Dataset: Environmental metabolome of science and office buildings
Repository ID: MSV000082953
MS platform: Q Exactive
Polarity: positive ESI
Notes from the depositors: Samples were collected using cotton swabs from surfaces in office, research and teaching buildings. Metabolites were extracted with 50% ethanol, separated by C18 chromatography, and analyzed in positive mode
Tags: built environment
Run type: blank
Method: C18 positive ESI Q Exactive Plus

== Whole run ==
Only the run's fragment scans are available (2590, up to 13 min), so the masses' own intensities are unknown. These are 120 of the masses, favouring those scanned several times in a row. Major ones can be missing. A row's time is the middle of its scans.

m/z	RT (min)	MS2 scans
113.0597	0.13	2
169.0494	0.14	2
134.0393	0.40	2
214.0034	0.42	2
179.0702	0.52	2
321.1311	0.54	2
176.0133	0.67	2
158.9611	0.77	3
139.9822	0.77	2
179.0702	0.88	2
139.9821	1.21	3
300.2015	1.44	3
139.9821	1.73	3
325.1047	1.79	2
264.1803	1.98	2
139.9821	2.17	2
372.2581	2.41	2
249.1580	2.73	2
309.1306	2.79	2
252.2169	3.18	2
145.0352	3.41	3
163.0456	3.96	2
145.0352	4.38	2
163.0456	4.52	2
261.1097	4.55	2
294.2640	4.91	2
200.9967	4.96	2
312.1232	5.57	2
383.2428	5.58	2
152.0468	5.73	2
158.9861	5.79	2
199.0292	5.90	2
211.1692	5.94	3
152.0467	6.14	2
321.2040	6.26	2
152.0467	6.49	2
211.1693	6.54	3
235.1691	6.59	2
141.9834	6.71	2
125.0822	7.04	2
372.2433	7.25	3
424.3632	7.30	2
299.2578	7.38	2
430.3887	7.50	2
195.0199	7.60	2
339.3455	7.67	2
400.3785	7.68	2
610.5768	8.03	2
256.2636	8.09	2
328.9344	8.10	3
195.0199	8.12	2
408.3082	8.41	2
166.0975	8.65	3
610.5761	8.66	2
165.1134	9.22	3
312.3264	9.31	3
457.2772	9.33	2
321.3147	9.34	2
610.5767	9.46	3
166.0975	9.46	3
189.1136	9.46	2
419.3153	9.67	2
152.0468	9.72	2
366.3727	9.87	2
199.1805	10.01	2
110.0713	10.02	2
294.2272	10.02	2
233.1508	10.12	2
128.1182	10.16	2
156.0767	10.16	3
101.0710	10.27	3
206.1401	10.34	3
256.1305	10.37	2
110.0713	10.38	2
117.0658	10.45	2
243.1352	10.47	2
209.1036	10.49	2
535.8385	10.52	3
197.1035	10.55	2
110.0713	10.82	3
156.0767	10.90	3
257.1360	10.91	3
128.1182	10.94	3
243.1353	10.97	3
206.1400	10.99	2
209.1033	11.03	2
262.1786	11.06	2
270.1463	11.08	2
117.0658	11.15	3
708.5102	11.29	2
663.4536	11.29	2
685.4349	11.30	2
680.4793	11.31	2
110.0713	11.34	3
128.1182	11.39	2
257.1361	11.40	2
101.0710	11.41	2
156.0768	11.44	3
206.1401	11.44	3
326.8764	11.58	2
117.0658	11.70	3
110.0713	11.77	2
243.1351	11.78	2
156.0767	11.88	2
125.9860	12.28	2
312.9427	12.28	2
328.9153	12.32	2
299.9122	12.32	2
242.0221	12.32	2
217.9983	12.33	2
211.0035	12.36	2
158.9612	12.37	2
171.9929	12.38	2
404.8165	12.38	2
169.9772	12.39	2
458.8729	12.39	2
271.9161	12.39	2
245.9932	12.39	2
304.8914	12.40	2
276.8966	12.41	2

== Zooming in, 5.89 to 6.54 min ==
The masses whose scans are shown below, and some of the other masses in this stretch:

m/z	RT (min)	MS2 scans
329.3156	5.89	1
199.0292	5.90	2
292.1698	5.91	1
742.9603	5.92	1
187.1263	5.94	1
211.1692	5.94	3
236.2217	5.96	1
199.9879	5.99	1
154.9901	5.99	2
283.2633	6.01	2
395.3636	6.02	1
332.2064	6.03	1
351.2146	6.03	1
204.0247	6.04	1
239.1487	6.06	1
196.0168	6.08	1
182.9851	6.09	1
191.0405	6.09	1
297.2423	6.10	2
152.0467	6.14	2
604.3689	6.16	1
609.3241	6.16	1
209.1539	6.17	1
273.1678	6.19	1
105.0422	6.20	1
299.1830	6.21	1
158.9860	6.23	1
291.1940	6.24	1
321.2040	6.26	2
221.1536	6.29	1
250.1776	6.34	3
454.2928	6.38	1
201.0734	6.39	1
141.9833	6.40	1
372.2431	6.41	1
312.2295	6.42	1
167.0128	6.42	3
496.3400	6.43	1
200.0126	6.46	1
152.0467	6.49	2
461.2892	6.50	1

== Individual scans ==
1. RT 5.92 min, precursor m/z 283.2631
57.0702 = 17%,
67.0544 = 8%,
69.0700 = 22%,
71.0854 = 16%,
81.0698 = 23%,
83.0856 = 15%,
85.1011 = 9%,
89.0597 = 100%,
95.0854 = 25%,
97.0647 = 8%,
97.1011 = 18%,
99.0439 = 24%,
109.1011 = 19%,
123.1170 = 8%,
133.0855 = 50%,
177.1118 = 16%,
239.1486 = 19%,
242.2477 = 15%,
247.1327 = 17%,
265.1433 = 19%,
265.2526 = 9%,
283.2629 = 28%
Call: Ion C18H35O2+, likely [M+H]+ of C18H34O2; structure open.
Peaks: m/z 57.0702 C4H9+ | m/z 67.0544 C5H7+ | m/z 69.0700 C5H9+ | m/z 71.0854 C5H11+ | m/z 81.0698 C6H9+ | m/z 83.0856 C6H11+ | m/z 85.1011 C6H13+ | m/z 95.0854 C7H11+ | m/z 97.0647 C6H9O+ | m/z 97.1011 C7H13+ | m/z 99.0439 C5H7O2+ | m/z 109.1011 C8H13+ | m/z 123.1170 C9H15+ | m/z 265.2526 C18H33O+ | m/z 283.2629 C18H35O2+ precursor

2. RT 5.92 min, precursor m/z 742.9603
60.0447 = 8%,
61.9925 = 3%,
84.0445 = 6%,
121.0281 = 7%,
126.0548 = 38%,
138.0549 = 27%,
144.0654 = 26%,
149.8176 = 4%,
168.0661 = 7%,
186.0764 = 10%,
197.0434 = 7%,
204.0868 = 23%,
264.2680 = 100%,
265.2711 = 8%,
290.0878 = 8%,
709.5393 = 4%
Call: By mass alone: 144.0654 C6H10NO3+, 138.0549 C7H8NO2+, 126.0548 C6H8NO2+, 84.0445 C4H6NO+, 60.0447 C2H6NO+.

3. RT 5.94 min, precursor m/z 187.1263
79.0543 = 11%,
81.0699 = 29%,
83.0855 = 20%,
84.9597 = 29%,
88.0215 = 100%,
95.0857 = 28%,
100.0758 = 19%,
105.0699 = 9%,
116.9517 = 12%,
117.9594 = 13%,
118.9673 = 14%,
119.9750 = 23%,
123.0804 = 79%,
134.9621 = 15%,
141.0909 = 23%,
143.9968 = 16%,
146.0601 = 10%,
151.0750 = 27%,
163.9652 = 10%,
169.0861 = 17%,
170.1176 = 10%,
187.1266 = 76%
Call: Tentative composition C9H19N2S+.

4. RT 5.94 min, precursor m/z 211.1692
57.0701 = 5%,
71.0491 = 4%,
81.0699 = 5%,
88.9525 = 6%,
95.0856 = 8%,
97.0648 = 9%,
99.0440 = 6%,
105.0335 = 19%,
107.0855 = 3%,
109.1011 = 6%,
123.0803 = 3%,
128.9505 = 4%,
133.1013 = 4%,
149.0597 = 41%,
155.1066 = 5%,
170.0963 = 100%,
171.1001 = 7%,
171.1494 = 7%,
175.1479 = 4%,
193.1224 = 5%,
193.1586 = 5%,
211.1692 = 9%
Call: Ion C13H23O2+, likely [M+H]+ of C13H22O2; structure open. Much of the strong signal is not assigned to this ion.

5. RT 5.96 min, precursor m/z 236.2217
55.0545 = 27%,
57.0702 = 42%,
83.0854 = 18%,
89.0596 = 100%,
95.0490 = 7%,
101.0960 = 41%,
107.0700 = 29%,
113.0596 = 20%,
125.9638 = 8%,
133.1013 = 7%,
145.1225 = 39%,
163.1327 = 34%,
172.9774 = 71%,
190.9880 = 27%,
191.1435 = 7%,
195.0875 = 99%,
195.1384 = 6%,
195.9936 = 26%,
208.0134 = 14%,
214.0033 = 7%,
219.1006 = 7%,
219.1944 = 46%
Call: [M+NH4]+ of C12H26O3; best candidate, uncertain: 1-[2-(2-butoxyethoxy)ethoxy]butane, CCCCOCCOCCOCCCC. Class: Organooxygen compounds.
Candidates for C12H26O3 [M+NH4]+, with the chance of each: 1-[2-(2-butoxyethoxy)ethoxy]butane, CCCCOCCOCCOCCCC 0.69 | not listed 0.31
Peaks: m/z 55.0545 C4H7+ | m/z 57.0702 C4H9+ | m/z 83.0854 C6H11+ | m/z 101.0960 C6H13O+ | m/z 107.0700 C4H11O3+ | m/z 163.1327 C8H19O3+ | m/z 219.1944 C12H27O3+

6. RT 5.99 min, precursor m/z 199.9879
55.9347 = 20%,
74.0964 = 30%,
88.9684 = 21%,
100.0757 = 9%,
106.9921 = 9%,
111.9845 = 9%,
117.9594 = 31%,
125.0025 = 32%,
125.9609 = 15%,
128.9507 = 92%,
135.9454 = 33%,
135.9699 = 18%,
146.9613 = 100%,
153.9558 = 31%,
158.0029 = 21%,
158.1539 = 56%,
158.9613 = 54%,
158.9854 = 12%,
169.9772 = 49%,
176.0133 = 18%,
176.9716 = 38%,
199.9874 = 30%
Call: Probably not a sample metabolite as such: iron adduct ion, FeC5H8N2O3+.

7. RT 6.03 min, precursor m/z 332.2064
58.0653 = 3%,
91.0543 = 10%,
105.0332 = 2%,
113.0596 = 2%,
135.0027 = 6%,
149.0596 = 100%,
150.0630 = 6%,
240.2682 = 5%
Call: Tentative composition C16H30NO6+. The call may need more than this one scan.
Peaks: m/z 91.0543 C7H7+ | m/z 149.0596 C9H9O2+

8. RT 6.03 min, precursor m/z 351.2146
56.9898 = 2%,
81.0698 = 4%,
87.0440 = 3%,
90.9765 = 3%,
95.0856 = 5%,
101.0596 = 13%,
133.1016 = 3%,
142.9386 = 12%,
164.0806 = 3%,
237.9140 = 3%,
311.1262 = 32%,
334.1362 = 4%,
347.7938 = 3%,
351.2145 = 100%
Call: Tentative composition C18H32NaO5+. This scan alone may not settle the call.

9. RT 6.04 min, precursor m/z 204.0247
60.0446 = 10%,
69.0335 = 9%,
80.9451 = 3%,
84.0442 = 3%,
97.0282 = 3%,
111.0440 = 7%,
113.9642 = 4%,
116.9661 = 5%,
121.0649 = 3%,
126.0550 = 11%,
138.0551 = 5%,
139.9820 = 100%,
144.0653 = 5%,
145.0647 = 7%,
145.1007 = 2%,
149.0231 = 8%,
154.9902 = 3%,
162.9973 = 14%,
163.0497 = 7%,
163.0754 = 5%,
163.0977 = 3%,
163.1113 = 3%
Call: By mass alone: 111.0440 C6H7O2+.

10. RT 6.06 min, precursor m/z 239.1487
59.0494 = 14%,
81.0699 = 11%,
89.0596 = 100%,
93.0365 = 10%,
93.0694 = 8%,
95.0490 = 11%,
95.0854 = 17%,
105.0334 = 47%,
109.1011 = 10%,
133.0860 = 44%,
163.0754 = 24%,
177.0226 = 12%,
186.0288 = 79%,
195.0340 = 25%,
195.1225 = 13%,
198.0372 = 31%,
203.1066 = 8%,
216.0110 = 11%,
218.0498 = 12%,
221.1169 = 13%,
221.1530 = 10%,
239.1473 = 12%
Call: Tentative composition C10H23O6+.
Candidates for C10H22O6 [M+H]+, with the chance of each: pentaethylene glycol, OCCOCCOCCOCCOCCO 0.42 | not listed 0.58
Peaks: m/z 59.0494 C3H7O+ | m/z 81.0699 C6H9+ | m/z 89.0596 C4H9O2+ | m/z 93.0694 C7H9+ | m/z 95.0490 C6H7O+ | m/z 95.0854 C7H11+ | m/z 105.0334 C7H5O+ | m/z 109.1011 C8H13+ | m/z 133.0860 C6H13O3+ | m/z 195.1225 C8H19O5+ | m/z 239.1473 C10H23O6+ precursor

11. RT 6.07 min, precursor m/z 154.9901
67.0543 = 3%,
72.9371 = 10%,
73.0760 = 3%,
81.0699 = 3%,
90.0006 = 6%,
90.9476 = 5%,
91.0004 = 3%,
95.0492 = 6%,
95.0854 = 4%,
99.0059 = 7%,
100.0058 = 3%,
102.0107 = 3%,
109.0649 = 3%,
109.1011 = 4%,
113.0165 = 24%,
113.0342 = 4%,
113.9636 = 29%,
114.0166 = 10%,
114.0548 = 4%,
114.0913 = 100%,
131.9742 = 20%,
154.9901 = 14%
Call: Probably not a sample metabolite as such: iron adduct ion, FeC4H7N2O+. This scan alone may not settle the call.

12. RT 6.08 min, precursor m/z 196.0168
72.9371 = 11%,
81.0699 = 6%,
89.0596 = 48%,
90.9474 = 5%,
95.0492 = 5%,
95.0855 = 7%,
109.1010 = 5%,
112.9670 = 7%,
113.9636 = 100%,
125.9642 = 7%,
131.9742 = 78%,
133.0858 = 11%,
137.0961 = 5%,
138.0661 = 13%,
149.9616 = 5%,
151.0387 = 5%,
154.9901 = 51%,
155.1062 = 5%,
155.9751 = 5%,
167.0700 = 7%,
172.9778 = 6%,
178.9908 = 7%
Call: Probably not a sample metabolite as such: iron adduct ion, FeC6H10N3O+.

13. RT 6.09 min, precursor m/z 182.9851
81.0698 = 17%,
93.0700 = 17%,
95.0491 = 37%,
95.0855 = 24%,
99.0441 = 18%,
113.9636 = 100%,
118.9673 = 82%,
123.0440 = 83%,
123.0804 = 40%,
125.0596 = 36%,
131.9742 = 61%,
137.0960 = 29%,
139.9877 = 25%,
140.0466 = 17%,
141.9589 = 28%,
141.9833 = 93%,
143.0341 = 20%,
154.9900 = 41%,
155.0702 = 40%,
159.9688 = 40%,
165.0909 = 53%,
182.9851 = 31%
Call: Probably not a sample metabolite as such: iron adduct ion, FeC5H7N2O2+. This scan alone may not settle the call.

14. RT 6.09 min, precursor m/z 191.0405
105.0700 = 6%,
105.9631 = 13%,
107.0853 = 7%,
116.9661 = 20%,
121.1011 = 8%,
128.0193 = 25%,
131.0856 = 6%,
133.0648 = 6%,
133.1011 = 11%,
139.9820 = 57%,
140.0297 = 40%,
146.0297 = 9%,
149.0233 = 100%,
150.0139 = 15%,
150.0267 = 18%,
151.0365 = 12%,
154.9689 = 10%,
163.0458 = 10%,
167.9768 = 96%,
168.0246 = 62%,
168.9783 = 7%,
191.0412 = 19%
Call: Losses from the precursor: CO to 163.0458.

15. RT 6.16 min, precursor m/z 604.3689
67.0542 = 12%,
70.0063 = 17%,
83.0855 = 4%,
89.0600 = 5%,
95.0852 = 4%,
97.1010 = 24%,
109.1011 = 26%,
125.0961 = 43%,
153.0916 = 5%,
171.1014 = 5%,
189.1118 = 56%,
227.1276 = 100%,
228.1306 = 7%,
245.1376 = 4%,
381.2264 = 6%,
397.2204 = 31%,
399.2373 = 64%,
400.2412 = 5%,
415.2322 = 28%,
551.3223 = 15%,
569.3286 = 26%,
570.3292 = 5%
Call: Tentative composition C30H54NO11+.
Peaks: m/z 67.0542 C5H7+ | m/z 83.0855 C6H11+ | m/z 89.0600 C4H9O2+ | m/z 95.0852 C7H11+ | m/z 97.1010 C7H13+ | m/z 109.1011 C8H13+ | m/z 125.0961 C8H13O+ | m/z 153.0916 C9H13O2+ | m/z 171.1014 C9H15O3+ | m/z 189.1118 C9H17O4+ | m/z 227.1276 C12H19O4+ | m/z 245.1376 C12H21O5+ | m/z 381.2264 C21H33O6+ | m/z 399.2373 C21H35O7+ | m/z 415.2322 C21H35O8+ | m/z 551.3223 C30H47O9+

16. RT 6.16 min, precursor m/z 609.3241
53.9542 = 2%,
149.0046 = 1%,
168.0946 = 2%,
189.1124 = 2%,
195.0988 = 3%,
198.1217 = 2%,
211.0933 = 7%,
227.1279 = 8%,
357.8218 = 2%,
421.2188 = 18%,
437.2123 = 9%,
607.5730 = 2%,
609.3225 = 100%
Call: Tentative composition C30H50NaO11+.
Peaks: m/z 189.1124 C9H17O4+ | m/z 195.0988 C9H16NaO3+ | m/z 211.0933 C9H16NaO4+ | m/z 227.1279 C12H19O4+ | m/z 421.2188 C21H34NaO7+ | m/z 609.3225 C30H50NaO11+ precursor

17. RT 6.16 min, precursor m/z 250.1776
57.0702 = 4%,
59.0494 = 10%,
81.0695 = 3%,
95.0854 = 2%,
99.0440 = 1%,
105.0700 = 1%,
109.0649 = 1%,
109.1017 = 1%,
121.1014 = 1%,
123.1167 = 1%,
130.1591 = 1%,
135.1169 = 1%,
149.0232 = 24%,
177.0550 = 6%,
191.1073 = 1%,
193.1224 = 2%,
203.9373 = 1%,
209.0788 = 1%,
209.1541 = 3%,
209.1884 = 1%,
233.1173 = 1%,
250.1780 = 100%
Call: Ion formula C13H25NNaO2+; adduct and structure open. Another ion of the same compound would help confirm this.

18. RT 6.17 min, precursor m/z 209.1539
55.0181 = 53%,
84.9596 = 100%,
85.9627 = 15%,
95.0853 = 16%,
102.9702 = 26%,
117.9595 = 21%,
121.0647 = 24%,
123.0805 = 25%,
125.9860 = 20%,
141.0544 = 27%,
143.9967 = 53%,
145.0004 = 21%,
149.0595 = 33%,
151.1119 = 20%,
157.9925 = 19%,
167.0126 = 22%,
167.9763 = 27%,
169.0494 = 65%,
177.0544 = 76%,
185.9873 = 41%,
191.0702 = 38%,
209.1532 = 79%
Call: Ion C13H21O2+, likely [M+H]+ of C13H20O2; structure open. Much of the strong signal is not assigned to this ion.

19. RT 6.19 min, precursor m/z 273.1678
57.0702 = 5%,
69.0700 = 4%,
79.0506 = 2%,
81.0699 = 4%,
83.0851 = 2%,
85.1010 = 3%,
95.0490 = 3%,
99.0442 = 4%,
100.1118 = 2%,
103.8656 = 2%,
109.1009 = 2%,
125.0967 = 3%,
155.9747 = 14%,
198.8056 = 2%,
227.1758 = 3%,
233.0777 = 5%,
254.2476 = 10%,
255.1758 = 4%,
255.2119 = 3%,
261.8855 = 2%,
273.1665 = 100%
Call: By mass alone: 109.1009 C8H13+, 100.1118 C6H14N+, 99.0442 C5H7O2+, 95.0490 C6H7O+, 85.1010 C6H13+, 83.0851 C6H11+, 81.0699 C6H9+, 69.0700 C5H9+, 57.0702 C4H9+.

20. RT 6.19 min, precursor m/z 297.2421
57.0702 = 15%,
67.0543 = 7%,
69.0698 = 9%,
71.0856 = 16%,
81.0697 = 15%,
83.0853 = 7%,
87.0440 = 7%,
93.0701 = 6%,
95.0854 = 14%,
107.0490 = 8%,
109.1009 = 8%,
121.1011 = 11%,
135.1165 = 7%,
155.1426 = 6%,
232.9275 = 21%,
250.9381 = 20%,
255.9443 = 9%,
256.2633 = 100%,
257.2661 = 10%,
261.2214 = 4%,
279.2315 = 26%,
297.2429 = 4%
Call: Ion formula C18H33O3+; adduct and structure open. Much of the strong signal is not assigned to this ion.

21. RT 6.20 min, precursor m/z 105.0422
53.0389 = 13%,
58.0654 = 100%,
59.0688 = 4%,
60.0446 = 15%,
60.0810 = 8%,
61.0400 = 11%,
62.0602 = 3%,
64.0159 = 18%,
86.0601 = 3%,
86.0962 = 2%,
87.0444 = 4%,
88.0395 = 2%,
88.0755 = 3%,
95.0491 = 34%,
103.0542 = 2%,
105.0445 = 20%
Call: By mass alone: 60.0446 C2H6NO+, 53.0389 C4H5+.

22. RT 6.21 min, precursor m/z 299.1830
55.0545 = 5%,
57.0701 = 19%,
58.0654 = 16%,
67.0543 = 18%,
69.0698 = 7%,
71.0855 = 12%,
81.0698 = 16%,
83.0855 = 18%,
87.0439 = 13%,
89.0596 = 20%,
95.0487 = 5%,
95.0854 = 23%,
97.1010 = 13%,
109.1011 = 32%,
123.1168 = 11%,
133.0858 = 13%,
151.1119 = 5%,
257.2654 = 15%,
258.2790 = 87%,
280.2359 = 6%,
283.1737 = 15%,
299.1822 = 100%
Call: By mass alone: 133.0858 C6H13O3+, 123.1168 C9H15+, 109.1011 C8H13+, 97.1010 C7H13+, 95.0854 C7H11+, 95.0487 C6H7O+, 89.0596 C4H9O2+, 87.0439 C4H7O2+, 83.0855 C6H11+, 81.0698 C6H9+, 71.0855 C5H11+, 69.0698 C5H9+, 67.0543 C5H7+, 58.0654 C3H8N+, 57.0701 C4H9+, 55.0545 C4H7+. Possible markers: 89.0596 (polyethylene glycol unit).

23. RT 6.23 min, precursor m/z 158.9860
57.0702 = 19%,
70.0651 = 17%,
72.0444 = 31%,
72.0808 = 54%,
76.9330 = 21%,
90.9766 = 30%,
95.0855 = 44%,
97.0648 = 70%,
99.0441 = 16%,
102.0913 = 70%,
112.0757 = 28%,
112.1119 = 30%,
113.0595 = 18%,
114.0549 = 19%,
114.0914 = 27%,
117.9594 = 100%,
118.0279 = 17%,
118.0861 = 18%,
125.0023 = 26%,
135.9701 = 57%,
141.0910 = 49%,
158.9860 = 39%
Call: Reads as inorganic or metal-containing ion. This scan alone may not settle the call.

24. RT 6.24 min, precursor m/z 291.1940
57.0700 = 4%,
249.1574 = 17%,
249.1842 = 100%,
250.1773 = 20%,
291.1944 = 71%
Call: Tentative composition C18H27O3+.
Peaks: m/z 249.1842 C16H25O2+ | m/z 291.1944 C18H27O3+ precursor

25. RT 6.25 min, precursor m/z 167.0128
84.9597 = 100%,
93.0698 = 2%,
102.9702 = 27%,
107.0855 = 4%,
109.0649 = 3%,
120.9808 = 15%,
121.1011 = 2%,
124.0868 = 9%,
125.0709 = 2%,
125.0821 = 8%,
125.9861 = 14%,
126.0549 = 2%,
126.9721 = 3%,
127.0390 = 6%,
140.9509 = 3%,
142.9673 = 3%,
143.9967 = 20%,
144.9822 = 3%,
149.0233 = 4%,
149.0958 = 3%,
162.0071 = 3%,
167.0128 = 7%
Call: Reads as inorganic or metal-containing ion.

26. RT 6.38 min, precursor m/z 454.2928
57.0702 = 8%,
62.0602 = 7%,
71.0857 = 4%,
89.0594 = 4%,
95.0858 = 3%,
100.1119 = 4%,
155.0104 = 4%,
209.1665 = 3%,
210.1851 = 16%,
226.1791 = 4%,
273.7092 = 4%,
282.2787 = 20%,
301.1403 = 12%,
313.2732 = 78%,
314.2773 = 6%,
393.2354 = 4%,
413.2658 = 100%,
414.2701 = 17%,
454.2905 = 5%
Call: Ion formula C21H45NO7P+; adduct and structure open. Class: Glycerophospholipids.
Peaks: m/z 57.0702 C4H9+ | m/z 62.0602 C2H8NO+ | m/z 210.1851 C13H24NO+ | m/z 282.2787 C18H36NO+ | m/z 301.1403 C11H26O7P+ | m/z 313.2732 C19H37O3+ | m/z 413.2658 C19H42O7P+ | m/z 454.2905 C21H45NO7P+ precursor

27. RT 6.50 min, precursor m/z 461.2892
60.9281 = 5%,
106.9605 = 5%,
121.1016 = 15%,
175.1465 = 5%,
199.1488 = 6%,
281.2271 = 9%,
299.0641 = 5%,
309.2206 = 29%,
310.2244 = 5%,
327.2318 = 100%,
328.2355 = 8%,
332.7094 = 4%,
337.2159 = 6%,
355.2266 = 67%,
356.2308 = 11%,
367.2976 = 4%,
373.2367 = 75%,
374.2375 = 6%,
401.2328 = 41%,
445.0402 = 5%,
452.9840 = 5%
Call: Ion formula C27H41O6+; adduct and structure open. Class: Prenol lipids.
Peaks: m/z 121.1016 C9H13+ | m/z 199.1488 C15H19+ | m/z 281.2271 C21H29+ | m/z 309.2206 C22H29O+ | m/z 327.2318 C22H31O2+ | m/z 355.2266 C23H31O3+ | m/z 373.2367 C23H33O4+ | m/z 401.2328 C24H33O5+

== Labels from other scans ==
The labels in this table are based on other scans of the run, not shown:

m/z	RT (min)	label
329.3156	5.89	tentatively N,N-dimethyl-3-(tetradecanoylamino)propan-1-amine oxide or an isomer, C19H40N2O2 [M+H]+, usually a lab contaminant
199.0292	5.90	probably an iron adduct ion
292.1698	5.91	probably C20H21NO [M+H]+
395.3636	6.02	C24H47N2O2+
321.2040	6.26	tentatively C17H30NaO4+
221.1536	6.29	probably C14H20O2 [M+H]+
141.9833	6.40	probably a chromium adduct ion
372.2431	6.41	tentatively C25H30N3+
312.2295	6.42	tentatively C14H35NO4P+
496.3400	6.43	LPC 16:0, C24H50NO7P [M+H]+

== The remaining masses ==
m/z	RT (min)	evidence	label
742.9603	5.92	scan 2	unlabelled
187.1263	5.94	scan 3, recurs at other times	tentatively C9H19N2S+ (perhaps background, or a peak's tail)
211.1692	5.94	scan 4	probably C13H22O2 [M+H]+ (the spectrum may be mixed)
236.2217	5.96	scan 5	tentatively 1-[2-(2-butoxyethoxy)ethoxy]butane, C12H26O3 [M+NH4]+, usually a lab contaminant
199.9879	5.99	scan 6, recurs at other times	probably an iron adduct ion (perhaps background, or a peak's tail)
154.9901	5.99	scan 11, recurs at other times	probably an iron adduct ion (perhaps background, or a peak's tail)
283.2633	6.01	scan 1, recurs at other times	probably C18H34O2 [M+H]+ (perhaps background, or a peak's tail)
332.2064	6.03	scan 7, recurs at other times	tentatively C16H30NO6+ (perhaps background, or a peak's tail)
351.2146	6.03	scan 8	tentatively C18H32NaO5+
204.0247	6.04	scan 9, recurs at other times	unlabelled (perhaps background, or a peak's tail)
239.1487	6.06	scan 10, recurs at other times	tentatively C10H23O6+ (perhaps background, or a peak's tail)
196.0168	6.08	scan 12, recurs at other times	probably an iron adduct ion (perhaps background, or a peak's tail)
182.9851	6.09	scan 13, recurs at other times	probably an iron adduct ion (perhaps background, or a peak's tail)
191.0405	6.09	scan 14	unlabelled
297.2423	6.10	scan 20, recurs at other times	probably C18H33O3+ (the spectrum may be mixed) (perhaps background, or a peak's tail)
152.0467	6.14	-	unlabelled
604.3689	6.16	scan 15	tentatively C30H54NO11+
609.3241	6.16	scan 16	tentatively C30H50NaO11+
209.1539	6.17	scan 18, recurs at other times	probably C13H20O2 [M+H]+ (the spectrum may be mixed) (perhaps background, or a peak's tail)
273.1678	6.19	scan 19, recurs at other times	unlabelled (perhaps background, or a peak's tail)
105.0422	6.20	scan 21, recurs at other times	unlabelled (perhaps background, or a peak's tail)
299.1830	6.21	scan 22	unlabelled
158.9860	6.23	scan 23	probably an inorganic or metal-containing ion
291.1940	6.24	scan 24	tentatively C18H27O3+
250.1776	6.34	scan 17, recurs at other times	probably C13H25NNaO2+ (perhaps background, or a peak's tail)
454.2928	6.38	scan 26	C21H45NO7P+
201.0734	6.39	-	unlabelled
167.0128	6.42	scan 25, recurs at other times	probably an inorganic or metal-containing ion (perhaps background, or a peak's tail)
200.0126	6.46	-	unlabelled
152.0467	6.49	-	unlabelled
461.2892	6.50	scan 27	C27H41O6+